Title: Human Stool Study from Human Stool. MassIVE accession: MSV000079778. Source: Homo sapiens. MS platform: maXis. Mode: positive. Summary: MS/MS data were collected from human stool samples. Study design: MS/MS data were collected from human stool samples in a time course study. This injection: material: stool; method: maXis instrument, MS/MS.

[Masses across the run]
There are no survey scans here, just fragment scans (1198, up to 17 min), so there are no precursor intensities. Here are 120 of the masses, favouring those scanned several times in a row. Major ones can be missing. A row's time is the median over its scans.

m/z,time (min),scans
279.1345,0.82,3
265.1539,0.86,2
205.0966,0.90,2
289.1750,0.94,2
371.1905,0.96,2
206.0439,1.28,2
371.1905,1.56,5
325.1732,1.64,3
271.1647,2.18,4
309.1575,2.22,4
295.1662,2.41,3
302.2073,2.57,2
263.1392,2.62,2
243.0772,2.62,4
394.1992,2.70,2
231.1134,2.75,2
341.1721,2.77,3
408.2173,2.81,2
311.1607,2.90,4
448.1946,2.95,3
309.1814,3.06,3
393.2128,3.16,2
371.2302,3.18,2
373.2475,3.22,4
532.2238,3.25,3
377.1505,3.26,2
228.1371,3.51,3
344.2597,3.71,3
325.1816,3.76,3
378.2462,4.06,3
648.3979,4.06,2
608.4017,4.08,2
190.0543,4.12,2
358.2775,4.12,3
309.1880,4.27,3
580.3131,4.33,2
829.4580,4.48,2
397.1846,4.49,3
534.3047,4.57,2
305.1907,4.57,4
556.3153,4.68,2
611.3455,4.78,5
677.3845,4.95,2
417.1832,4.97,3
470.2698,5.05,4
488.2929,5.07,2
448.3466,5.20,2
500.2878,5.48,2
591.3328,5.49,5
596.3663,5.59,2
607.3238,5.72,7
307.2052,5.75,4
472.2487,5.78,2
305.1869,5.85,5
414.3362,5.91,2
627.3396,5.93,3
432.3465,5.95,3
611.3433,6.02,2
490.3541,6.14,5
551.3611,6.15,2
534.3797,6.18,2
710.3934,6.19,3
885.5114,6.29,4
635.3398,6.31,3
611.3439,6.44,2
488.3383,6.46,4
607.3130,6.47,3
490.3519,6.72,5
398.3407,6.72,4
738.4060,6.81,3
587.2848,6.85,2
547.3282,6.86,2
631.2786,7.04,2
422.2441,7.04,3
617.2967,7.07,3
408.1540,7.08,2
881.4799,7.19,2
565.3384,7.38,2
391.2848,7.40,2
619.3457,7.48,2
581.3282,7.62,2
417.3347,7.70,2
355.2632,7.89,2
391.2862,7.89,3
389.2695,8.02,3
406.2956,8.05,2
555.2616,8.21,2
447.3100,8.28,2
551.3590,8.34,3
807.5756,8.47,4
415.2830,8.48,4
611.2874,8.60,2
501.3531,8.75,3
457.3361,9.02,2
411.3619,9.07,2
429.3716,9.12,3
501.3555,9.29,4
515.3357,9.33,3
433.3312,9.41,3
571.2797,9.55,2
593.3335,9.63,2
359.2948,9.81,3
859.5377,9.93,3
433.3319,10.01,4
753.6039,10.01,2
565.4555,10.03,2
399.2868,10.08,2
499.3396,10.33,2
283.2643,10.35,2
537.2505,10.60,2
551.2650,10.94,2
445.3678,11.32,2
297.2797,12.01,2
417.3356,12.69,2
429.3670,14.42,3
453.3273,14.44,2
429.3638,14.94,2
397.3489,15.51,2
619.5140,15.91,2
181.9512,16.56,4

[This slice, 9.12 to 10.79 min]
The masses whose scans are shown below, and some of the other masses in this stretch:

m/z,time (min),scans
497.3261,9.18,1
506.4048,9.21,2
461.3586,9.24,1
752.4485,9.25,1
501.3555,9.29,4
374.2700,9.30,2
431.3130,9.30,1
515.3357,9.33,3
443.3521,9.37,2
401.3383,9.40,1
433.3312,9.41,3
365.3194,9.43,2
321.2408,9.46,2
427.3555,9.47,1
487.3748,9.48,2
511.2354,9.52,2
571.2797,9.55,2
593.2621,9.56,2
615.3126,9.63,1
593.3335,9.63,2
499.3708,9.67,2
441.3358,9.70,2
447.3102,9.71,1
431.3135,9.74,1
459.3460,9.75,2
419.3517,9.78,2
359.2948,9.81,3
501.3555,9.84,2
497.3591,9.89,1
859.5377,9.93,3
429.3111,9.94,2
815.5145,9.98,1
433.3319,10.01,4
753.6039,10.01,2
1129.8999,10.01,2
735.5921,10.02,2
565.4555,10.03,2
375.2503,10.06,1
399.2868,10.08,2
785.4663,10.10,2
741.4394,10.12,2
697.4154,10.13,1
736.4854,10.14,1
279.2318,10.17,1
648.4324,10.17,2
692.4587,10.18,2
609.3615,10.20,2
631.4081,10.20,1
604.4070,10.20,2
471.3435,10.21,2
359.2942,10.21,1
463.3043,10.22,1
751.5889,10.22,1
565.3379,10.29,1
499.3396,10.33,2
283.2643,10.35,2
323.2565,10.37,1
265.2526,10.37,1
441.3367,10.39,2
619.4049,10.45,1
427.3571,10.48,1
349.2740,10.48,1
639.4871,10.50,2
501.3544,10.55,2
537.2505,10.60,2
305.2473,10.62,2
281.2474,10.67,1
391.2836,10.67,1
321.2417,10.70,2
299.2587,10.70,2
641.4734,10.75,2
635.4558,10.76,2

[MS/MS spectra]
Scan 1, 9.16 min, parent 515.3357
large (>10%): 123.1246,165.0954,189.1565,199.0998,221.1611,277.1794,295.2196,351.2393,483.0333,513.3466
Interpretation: Best ion formula, uncertain: C31H47O6+. A better scan would help confirm this. Some main peaks are unassigned, so the spectrum may be mixed.

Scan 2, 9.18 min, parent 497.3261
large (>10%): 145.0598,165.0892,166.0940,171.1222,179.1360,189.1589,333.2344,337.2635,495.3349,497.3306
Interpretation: By mass alone: 145.0598 C5H9N2O3+.

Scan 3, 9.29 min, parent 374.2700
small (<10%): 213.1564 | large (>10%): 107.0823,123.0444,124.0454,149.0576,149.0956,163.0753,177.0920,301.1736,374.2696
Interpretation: Best ion formula, uncertain: C23H36NO3+. Confidence 0.80.
Assigned peaks:
- m/z 374.2696 precursor
- m/z 177.0920 C11H13O2+
- m/z 163.0753 C10H11O2+
- m/z 149.0956 C10H13O+
- m/z 123.0444 C7H7O2+

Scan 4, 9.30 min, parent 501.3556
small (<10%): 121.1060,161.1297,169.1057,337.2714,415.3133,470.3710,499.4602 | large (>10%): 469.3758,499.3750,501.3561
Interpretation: Not annotated.

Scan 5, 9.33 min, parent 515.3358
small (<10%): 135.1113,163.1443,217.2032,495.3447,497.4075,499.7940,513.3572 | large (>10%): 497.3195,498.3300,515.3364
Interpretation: Best ion formula, uncertain: C31H47O6+. A better scan would help confirm this.

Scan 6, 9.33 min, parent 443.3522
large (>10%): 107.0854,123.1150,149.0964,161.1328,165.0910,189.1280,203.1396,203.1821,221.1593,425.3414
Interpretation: Ion formula C29H47O3+; adduct and structure open.

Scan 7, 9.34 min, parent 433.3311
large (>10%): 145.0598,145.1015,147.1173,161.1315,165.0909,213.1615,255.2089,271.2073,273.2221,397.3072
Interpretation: Best ion formula, uncertain: C27H45O4+. Confidence 0.90.
Assigned peaks:
- m/z 397.3072 C27H41O2+
- m/z 273.2221 C19H29O+
- m/z 271.2073 C19H27O+
- m/z 255.2089 C19H27+
- m/z 165.0909 C10H13O2+
- m/z 161.1315 C12H17+
- m/z 147.1173 C11H15+
- m/z 145.1015 C11H13+

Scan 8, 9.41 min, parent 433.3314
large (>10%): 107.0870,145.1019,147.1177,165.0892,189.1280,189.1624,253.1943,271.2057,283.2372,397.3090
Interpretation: Best ion formula, uncertain: C27H45O4+.

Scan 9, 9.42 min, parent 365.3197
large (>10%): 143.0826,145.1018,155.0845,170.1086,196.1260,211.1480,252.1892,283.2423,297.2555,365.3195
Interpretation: Best ion formula, uncertain: C27H41+. Confidence 0.75.
Assigned peaks:
- m/z 365.3195 precursor
- m/z 297.2555 C22H33+
- m/z 283.2423 C21H31+
- m/z 211.1480 C16H19+
- m/z 170.1086 C13H14+•
- m/z 155.0845 C12H11+
- m/z 145.1018 C11H13+
Chance of each structure:
- Cc1cc2c(c3c1C(C(C)CCCC(C)C)CC3)CCC1CC(O)CCC21C as [M+H-H2O]+ 9%
- Cc1c2c(cc3c1CCC1(C)C3CCC1C(C)CCCC(C)C)C=CCC2 as [M+H]+ 5%
- something else 86%

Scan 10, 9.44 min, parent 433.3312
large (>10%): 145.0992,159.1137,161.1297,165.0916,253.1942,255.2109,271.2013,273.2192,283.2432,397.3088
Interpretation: Ion formula C27H45O4+; adduct and structure open.

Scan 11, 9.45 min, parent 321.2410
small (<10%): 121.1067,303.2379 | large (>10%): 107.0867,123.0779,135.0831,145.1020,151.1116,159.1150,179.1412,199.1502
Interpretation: Best ion formula, uncertain: C20H33O3+. Confidence 0.84.
Assigned peaks:
- m/z 151.1116 C10H15O+
- m/z 145.1020 C11H13+

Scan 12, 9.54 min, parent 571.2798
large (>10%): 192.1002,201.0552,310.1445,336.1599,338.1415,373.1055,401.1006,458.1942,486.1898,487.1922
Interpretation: Tentatively O=C(C1C=CC(c2ccc3c(c2)OCO3)C(C=Cc2ccc3c(c2)OCO3)C1C(=O)N1CCCCC1)N1CCCCC1 or a related isomer (C34H38N2O6, [M+H]+). Confidence 0.51. Likely class: Benzodioxoles.
Assigned peaks:
- m/z 486.1898 C29H28NO6+
- m/z 458.1942 C28H28NO5+
- m/z 401.1006 C24H17O6+
- m/z 373.1055 C23H17O5+
- m/z 338.1415 C23H18N2O+•
- m/z 336.1599 C21H22NO3+
- m/z 310.1445 C19H20NO3+
- m/z 201.0552 C12H9O3+
- m/z 192.1002 C11H14NO2+
Chance of each structure for C34H38N2O6 [M+H]+:
- O=C(C1C=CC(c2ccc3c(c2)OCO3)C(C=Cc2ccc3c(c2)OCO3)C1C(=O)N1CCCCC1)N1CCCCC1 29%
- O=C(C1C=CC(c2ccc3c(c2)OCO3)C(C(=O)N2CCCCC2)C1C=Cc1ccc2c(c1)OCO2)N1CCCCC1 13%
- Pipercyclobutanamide A(rel), O=C(C=CC1C(C=Cc2ccc3c(c2)OCO3)C(C(=O)N2CCCCC2)C1c1ccc2c(c1)OCO2)N1CCCCC1 5%
- O=C(C=CC1C(c2ccc3c(c2)OCO3)C=CC(C(=O)N2CCCCC2)C1c1ccc2c(c1)OCO2)N1CCCCC1 5%
- O=C(C1C(C=Cc2ccc3c(c2)OCO3)C(C=Cc2ccc3c(c2)OCO3)C1C(=O)N1CCCCC1)N1CCCCC1 3%
- something else 45%

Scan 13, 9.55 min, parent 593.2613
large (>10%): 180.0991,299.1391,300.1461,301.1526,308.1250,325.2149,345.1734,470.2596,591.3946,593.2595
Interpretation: Comes out with scan 12, and the two masses fit one molecule, C34H38N2O6, as [M+H]+ there and [M+Na]+ here. So this ion is probably C34H38N2NaO6+.
Assigned peaks:
- m/z 593.2595 precursor
- m/z 470.2596 C33H35NaO+•
- m/z 345.1734 C23H23NO2+•
- m/z 308.1250 C17H19NNaO3+
- m/z 180.0991 C8H15NNaO2+

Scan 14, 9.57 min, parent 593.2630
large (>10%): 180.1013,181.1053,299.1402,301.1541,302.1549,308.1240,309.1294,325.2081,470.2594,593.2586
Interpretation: Elutes with scan 12, and the two masses fit one molecule, C34H38N2O6, as [M+H]+ there and [M+Na]+ here. Tentatively O=C(C1C=CC(c2ccc3c(c2)OCO3)C(C=Cc2ccc3c(c2)OCO3)C1C(=O)N1CCCCC1)N1CCCCC1 or a related isomer (C34H38N2O6, [M+Na]+). Confidence 0.51. Likely class: Benzodioxoles. This ion alone may not settle the call.
Assigned peaks:
- m/z 593.2586 precursor
- m/z 470.2594 C33H35NaO+•
- m/z 308.1240 C17H19NNaO3+
- m/z 180.1013 C10H14NO2+

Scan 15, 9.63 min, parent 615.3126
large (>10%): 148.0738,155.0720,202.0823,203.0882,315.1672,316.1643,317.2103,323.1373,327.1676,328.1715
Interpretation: Likely formula C33H44N4O6 ([M+Na]+, ion C33H44N4NaO6+). Confidence 0.89. Likely class: Tetrapyrroles and derivatives.
Assigned peaks:
- m/z 155.0720 C11H9N+•
- m/z 148.0738 C7H11NNaO+
Chance of each structure for C33H44N4O6 [M+Na]+:
- C=CC1=C(C)C(Cc2[nH]c(CC3=C(CCC(=O)O)C(C)C(=CC4NC(=O)C(C)C4CC)N3)c(CCC(=O)O)c2C)NC1=O 14%
- something else 86%

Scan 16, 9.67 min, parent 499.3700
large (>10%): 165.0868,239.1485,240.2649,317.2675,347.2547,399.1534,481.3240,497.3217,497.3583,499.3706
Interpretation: Not annotated.

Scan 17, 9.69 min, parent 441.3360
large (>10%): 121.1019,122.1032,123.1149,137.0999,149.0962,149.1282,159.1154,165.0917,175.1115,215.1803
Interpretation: Best ion formula, uncertain: C29H45O3+.

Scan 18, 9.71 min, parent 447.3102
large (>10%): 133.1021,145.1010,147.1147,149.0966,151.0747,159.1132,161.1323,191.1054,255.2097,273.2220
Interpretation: Best ion formula, uncertain: C27H43O5+. Confidence 0.81.
Assigned peaks:
- m/z 273.2220 C19H29O+
- m/z 255.2097 C19H27+
- m/z 191.1054 C12H15O2+
- m/z 161.1323 C12H17+
- m/z 151.0747 C9H11O2+
- m/z 149.0966 C10H13O+
- m/z 145.1010 C11H13+
- m/z 133.1021 C10H13+

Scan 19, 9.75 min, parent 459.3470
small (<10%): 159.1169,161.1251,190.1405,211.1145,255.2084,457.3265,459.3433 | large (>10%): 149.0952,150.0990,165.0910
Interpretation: Best ion formula, uncertain: C29H47O4+. Confidence 0.67.
Assigned peaks:
- m/z 459.3433 precursor
- m/z 255.2084 C19H27+
- m/z 165.0910 C10H13O2+
- m/z 159.1169 C12H15+
- m/z 149.0952 C10H13O+

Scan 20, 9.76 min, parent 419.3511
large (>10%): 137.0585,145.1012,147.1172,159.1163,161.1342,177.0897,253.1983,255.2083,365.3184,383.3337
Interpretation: Ion formula C27H47O3+; adduct and structure open. Confidence 1.00. Likely class: Steroids and steroid derivatives.
Assigned peaks:
- m/z 365.3184 C27H41+
- m/z 177.0897 C11H13O2+
- m/z 159.1163 C12H15+
- m/z 147.1172 C11H15+
- m/z 145.1012 C11H13+
- m/z 137.0585 C8H9O2+
Chance of each structure for C27H46O3 [M+H]+:
- 7alpha,25-dihydroxycholesterol, CC(CCCC(C)(C)O)C1CCC2C3C(O)C=C4CC(O)CCC4(C)C3CCC12C 15%
- CC(C)C(O)CCC(C)(O)C1CCC2C3CC=C4CC(O)CCC4(C)C3CCC21C 4%
- cholest-5-ene-3beta,7alpha,26-triol, CC(CO)CCCC(C)C1CCC2C3C(O)C=C4CC(O)CCC4(C)C3CCC12C 4%
- 24,26-dihydroxycholesterol, CC(CO)C(O)CCC(C)C1CCC2C3CC=C4CC(O)CCC4(C)C3CCC12C 3%
- something else 74%

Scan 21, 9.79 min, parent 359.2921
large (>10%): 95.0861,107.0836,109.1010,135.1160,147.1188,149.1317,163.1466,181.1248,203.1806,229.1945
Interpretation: Ion formula C24H39O2+; adduct and structure open. Confidence 1.00. Likely class: Steroids and steroid derivatives.
Assigned peaks:
- m/z 229.1945 C17H25+
- m/z 203.1806 C15H23+
- m/z 163.1466 C12H19+
- m/z 149.1317 C11H17+
- m/z 135.1160 C10H15+
- m/z 109.1010 C8H13+
- m/z 95.0861 C7H11+

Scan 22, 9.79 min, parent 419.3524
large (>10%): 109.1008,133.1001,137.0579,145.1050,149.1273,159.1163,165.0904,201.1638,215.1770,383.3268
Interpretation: Ion formula C27H47O3+; adduct and structure open. A better scan would help confirm this.

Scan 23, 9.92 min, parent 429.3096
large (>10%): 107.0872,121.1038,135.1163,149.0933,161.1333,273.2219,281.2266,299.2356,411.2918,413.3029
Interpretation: Best ion formula, uncertain: C21H41N4O5+. This spectrum alone may not be enough to confirm it. Confidence 0.54.
Assigned peaks:
- m/z 299.2356 C19H29N3+•
- m/z 273.2219 C19H29O+
- m/z 161.1333 C12H17+
- m/z 149.0933 C8H11N3+•
- m/z 135.1163 C10H15+

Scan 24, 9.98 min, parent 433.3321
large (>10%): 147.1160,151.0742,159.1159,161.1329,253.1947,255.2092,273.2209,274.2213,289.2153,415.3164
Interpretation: Best ion formula, uncertain: C27H45O4+. Confidence 0.68.
Assigned peaks:
- m/z 289.2153 C19H29O2+
- m/z 273.2209 C19H29O+
- m/z 255.2092 C19H27+
- m/z 161.1329 C12H17+
- m/z 159.1159 C12H15+
- m/z 151.0742 C9H11O2+
- m/z 147.1160 C11H15+

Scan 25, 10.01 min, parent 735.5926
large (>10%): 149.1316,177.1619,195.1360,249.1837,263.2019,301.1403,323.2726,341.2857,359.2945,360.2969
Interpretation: Tentatively CC(CCC(=O)OC1CCC2(C)C(CCC3C2CCC2(C)C(C(C)CCC(=O)O)CCC32)C1)C1CCC2C3CCC4CC(O)CCC4(C)C3CCC12C or a related isomer (C48H78O5, [M+H]+). Confidence 0.51.
Assigned peaks:
- m/z 359.2945 C24H39O2+
- m/z 341.2857 C24H37O+
- m/z 323.2726 C24H35+
- m/z 263.2019 C17H27O2+
- m/z 249.1837 C16H25O2+
- m/z 149.1316 C11H17+
Chance of each structure for C48H78O5 [M+H]+:
- CC(CCC(=O)OC1CCC2(C)C(CCC3C2CCC2(C)C(C(C)CCC(=O)O)CCC32)C1)C1CCC2C3CCC4CC(O)CCC4(C)C3CCC12C 25%
- CC(CCC(=O)OC(=O)CCC(C)C1CCC2C3CCC4CC(O)CCC4(C)C3CCC12C)C1CCC2C3CCC4CC(O)CCC4(C)C3CCC12C 4%
- something else 71%

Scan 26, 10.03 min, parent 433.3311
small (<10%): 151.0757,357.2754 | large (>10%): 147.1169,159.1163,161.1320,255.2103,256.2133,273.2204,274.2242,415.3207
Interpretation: Ion formula C27H45O4+; adduct and structure open. Confidence 1.00.
Assigned peaks:
- m/z 415.3207 C27H43O3+
- m/z 273.2204 C19H29O+
- m/z 255.2103 C19H27+
- m/z 161.1320 C12H17+
- m/z 159.1163 C12H15+
- m/z 151.0757 C9H11O2+
- m/z 147.1169 C11H15+

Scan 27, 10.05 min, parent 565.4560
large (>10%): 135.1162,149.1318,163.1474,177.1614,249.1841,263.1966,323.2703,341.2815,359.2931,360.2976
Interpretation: By mass alone: 149.1318 C11H17+, 135.1162 C10H15+. Ranked ion formulas (unconfirmed): C33H61N2O5+, score 0.18.

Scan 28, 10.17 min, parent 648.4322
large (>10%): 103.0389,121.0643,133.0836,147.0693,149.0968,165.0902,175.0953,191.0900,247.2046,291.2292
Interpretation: Ion formula C33H62NO11+; adduct and structure open. Confidence 0.99.
Assigned peaks:
- m/z 291.2292 C19H31O2+
- m/z 247.2046 C17H27O+
- m/z 191.0900 C8H15O5+
- m/z 175.0953 C8H15O4+
- m/z 165.0902 C10H13O2+
- m/z 149.0968 C10H13O+
- m/z 121.0643 C8H9O+
- m/z 103.0389 C4H7O3+

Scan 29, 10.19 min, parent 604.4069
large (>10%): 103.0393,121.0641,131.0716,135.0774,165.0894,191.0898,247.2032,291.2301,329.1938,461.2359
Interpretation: Ion formula C31H58NO10+; adduct and structure open. Confidence 0.98.
Assigned peaks:
- m/z 461.2359 C22H37O10+
- m/z 329.1938 C17H29O6+
- m/z 291.2301 C19H31O2+
- m/z 191.0898 C8H15O5+
- m/z 121.0641 C8H9O+
- m/z 103.0393 C4H7O3+

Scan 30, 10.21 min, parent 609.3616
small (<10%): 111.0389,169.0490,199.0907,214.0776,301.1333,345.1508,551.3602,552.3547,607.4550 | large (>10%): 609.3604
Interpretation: [M+Na]+ of C31H54O10; best candidate, uncertain: CCCCCCCCCc1ccc(OCCOCCOCCOCCOCCOCCOCCOCC(=O)O)cc1. This ion alone may not settle the call. Confidence 0.54.
Assigned peaks:
- m/z 609.3604 precursor
- m/z 551.3602 C31H51O8+
- m/z 345.1508 C14H26NaO8+
- m/z 214.0776 C17H10+•
- m/z 169.0490 C8H9O4+

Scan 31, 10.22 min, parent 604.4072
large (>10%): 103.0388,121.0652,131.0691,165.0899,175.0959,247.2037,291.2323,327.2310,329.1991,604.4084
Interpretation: Elutes with scan 30, and the two masses fit one molecule, C31H54O10, as [M+Na]+ there and [M+NH4]+ here. So this ion is probably C31H58NO10+.
Assigned peaks:
- m/z 604.4084 precursor
- m/z 329.1991 C20H27NO3+•
- m/z 327.2310 C22H31O2+
- m/z 291.2323 C19H31O2+
- m/z 247.2037 C17H27O+
- m/z 175.0959 C8H15O4+
- m/z 165.0899 C10H13O2+
- m/z 131.0691 C6H11O3+
- m/z 121.0652 C8H9O+
- m/z 103.0388 C4H7O3+

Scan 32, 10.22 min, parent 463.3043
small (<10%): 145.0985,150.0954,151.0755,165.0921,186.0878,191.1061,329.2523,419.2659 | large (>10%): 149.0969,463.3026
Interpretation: By mass alone: 149.0969 C10H13O+.

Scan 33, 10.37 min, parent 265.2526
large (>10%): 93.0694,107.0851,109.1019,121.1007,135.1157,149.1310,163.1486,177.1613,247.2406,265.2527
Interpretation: Best ion formula, uncertain: C18H33O+. Confidence 0.80.
Assigned peaks:
- m/z 265.2527 precursor
- m/z 247.2406 C18H31+
- m/z 163.1486 C12H19+
- m/z 149.1310 C11H17+
- m/z 135.1157 C10H15+
- m/z 121.1007 C9H13+
- m/z 109.1019 C8H13+
- m/z 107.0851 C8H11+
- m/z 93.0694 C7H9+

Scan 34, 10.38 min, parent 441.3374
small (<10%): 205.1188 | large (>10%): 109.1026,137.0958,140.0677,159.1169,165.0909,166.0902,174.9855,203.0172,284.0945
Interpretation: Best ion formula, uncertain: C29H45O3+. Some main peaks are unassigned, so the spectrum may be mixed.

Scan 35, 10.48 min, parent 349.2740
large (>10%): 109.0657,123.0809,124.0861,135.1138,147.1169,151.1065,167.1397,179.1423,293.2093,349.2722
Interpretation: Ion formula C22H37O3+; adduct and structure open. Confidence 0.93.
Assigned peaks:
- m/z 349.2722 precursor
- m/z 293.2093 C18H29O3+
- m/z 179.1423 C12H19O+
- m/z 147.1169 C11H15+
- m/z 123.0809 C8H11O+
- m/z 109.0657 C7H9O+
Chance of each structure for C22H36O3 [M+H]+:
- CCCC=Cc1oc(CCCCCCCCCCC(=O)O)c(C)c1C 14%
- 12,15-Epoxy-13,14-dimethyleicosa-10,12,14-trienoic acid, CCCCCc1oc(C=CCCCCCCCCC(=O)O)c(C)c1C 13%
- something else 73%

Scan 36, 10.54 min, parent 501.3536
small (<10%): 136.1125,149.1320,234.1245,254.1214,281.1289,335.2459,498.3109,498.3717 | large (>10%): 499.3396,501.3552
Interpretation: By mass alone: 149.1320 C11H17+, 136.1125 C9H14N+.

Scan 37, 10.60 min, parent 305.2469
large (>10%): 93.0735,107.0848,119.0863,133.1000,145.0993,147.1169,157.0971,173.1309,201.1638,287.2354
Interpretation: Ion formula C20H33O2+; adduct and structure open. Confidence 1.00.
Assigned peaks:
- m/z 287.2354 C20H31O+
- m/z 201.1638 C15H21+
- m/z 173.1309 C13H17+
- m/z 147.1169 C11H15+
- m/z 133.1000 C10H13+
- m/z 119.0863 C9H11+
- m/z 107.0848 C8H11+

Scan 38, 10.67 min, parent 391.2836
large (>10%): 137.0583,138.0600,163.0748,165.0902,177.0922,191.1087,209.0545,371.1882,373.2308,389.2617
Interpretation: Best ion formula, uncertain: C24H39O4+.

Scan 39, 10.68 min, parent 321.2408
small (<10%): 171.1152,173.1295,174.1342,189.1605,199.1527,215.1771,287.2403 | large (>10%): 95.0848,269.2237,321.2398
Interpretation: Ion formula C20H33O3+; adduct and structure open. A better scan would help confirm this.

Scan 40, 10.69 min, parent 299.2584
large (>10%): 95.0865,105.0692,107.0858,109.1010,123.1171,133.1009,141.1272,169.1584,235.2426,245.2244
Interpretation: Best ion formula, uncertain: C18H35O3+. Confidence 0.90. Likely class: Fatty Acyls.
Assigned peaks:
- m/z 245.2244 C18H29+
- m/z 235.2426 C17H31+
- m/z 169.1584 C11H21O+
- m/z 141.1272 C9H17O+
- m/z 133.1009 C10H13+
- m/z 123.1171 C9H15+
- m/z 109.1010 C8H13+
- m/z 107.0858 C8H11+
- m/z 105.0692 C8H9+
- m/z 95.0865 C7H11+

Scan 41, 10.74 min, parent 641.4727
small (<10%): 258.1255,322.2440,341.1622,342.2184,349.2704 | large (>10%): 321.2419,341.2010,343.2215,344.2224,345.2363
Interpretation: Ranked ion formulas (unconfirmed): C35H65N2O8+, score 0.09.

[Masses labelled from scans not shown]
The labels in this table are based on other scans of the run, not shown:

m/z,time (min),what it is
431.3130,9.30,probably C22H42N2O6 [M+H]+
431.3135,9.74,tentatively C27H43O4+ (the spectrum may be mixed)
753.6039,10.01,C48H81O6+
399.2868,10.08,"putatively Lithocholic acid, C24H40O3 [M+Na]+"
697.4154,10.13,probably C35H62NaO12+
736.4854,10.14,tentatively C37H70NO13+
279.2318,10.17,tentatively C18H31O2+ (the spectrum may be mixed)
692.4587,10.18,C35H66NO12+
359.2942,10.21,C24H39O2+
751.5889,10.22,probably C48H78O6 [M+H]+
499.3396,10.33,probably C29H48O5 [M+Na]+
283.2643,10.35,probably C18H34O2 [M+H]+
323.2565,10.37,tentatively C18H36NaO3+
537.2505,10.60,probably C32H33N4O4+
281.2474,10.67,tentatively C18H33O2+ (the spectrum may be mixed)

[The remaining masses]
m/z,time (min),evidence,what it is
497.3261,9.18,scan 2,unknown
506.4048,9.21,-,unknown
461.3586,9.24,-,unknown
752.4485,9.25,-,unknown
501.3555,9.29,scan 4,unknown
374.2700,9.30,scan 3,tentatively C23H36NO3+
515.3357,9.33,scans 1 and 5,tentatively C31H47O6+ (the spectrum may be mixed)
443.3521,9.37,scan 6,probably C29H47O3+
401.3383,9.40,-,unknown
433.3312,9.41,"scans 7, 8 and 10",tentatively C27H45O4+
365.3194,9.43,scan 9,tentatively C27H41+
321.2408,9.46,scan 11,tentatively C20H33O3+
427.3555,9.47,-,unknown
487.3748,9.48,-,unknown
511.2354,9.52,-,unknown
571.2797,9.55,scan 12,"tentatively O=C(C1C=CC(c2ccc3c(c2)OCO3)C(C=Cc2ccc3c(c2)OCO3)C1C(=O)N1CCCCC1)N1CCCCC1 or an isomer, C34H38N2O6 [M+H]+"
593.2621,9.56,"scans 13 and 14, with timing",probably [M+Na]+ of the molecule that gives 571.2797 (C34H38N2O6)
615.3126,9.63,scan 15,probably C33H44N4O6 [M+Na]+
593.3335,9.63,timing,probably [M+H]+ of the molecule that gives 615.3126 (C33H44N4O6)
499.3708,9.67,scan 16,unknown
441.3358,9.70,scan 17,tentatively C29H45O3+
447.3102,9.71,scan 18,tentatively C27H43O5+
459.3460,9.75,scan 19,tentatively C29H47O4+
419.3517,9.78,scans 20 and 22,C27H47O3+
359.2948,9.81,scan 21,C24H39O2+
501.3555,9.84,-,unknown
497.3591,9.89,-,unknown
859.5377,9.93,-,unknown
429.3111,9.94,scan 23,tentatively C21H41N4O5+
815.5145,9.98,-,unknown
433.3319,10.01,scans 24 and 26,tentatively C27H45O4+
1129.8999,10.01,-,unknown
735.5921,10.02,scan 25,"tentatively CC(CCC(=O)OC1CCC2(C)C(CCC3C2CCC2(C)C(C(C)CCC(=O)O)CCC32)C1)C1CCC2C3CCC4CC(O)CCC4(C)C3CCC12C or an isomer, C48H78O5 [M+H]+"
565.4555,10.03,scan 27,unknown
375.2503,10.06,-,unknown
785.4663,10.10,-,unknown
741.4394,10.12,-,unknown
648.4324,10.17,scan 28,C33H62NO11+
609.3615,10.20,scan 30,"tentatively CCCCCCCCCc1ccc(OCCOCCOCCOCCOCCOCCOCCOCC(=O)O)cc1, C31H54O10 [M+Na]+, usually a lab contaminant"
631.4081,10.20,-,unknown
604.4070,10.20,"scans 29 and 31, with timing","probably [M+NH4]+ of the molecule that gives 609.3615 (C31H54O10), usually a lab contaminant"
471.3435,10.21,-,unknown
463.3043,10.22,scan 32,unknown
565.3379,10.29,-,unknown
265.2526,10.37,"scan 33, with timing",probably [M+H-H2O]+ of the molecule that gives 283.2643 (C18H34O2)
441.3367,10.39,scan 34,tentatively C29H45O3+ (the spectrum may be mixed)
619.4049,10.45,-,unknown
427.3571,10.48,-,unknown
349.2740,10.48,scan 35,C22H37O3+
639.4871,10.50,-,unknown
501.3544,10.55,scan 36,unknown
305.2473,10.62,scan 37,C20H33O2+
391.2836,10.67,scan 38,tentatively C24H39O4+
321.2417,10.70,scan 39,probably C20H33O3+
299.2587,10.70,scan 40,tentatively C18H35O3+
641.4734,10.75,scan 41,unknown
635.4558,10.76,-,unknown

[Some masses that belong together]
- At 9.55 min, 2 masses probably come from one molecule, tentatively O=C(C1C=CC(c2ccc3c(c2)OCO3)C(C=Cc2ccc3c(c2)OCO3)C1C(=O)N1CCCCC1)N1CCCCC1 or an isomer (C34H38N2O6): 571.2797 [M+H]+ and 593.2621 [M+Na]+.
- At 9.63 min, 2 masses probably come from one molecule, C33H44N4O6: 615.3126 [M+Na]+ and 593.3335 [M+H]+.
- At 10.20 min, 2 masses probably come from one molecule, tentatively CCCCCCCCCc1ccc(OCCOCCOCCOCCOCCOCCOCCOCC(=O)O)cc1 (C31H54O10), usually a lab contaminant: 609.3615 [M+Na]+ and 604.4070 [M+NH4]+.
- At 10.35 min, 2 masses probably come from one molecule, C18H34O2: 283.2643 [M+H]+ and 265.2526 [M+H-H2O]+.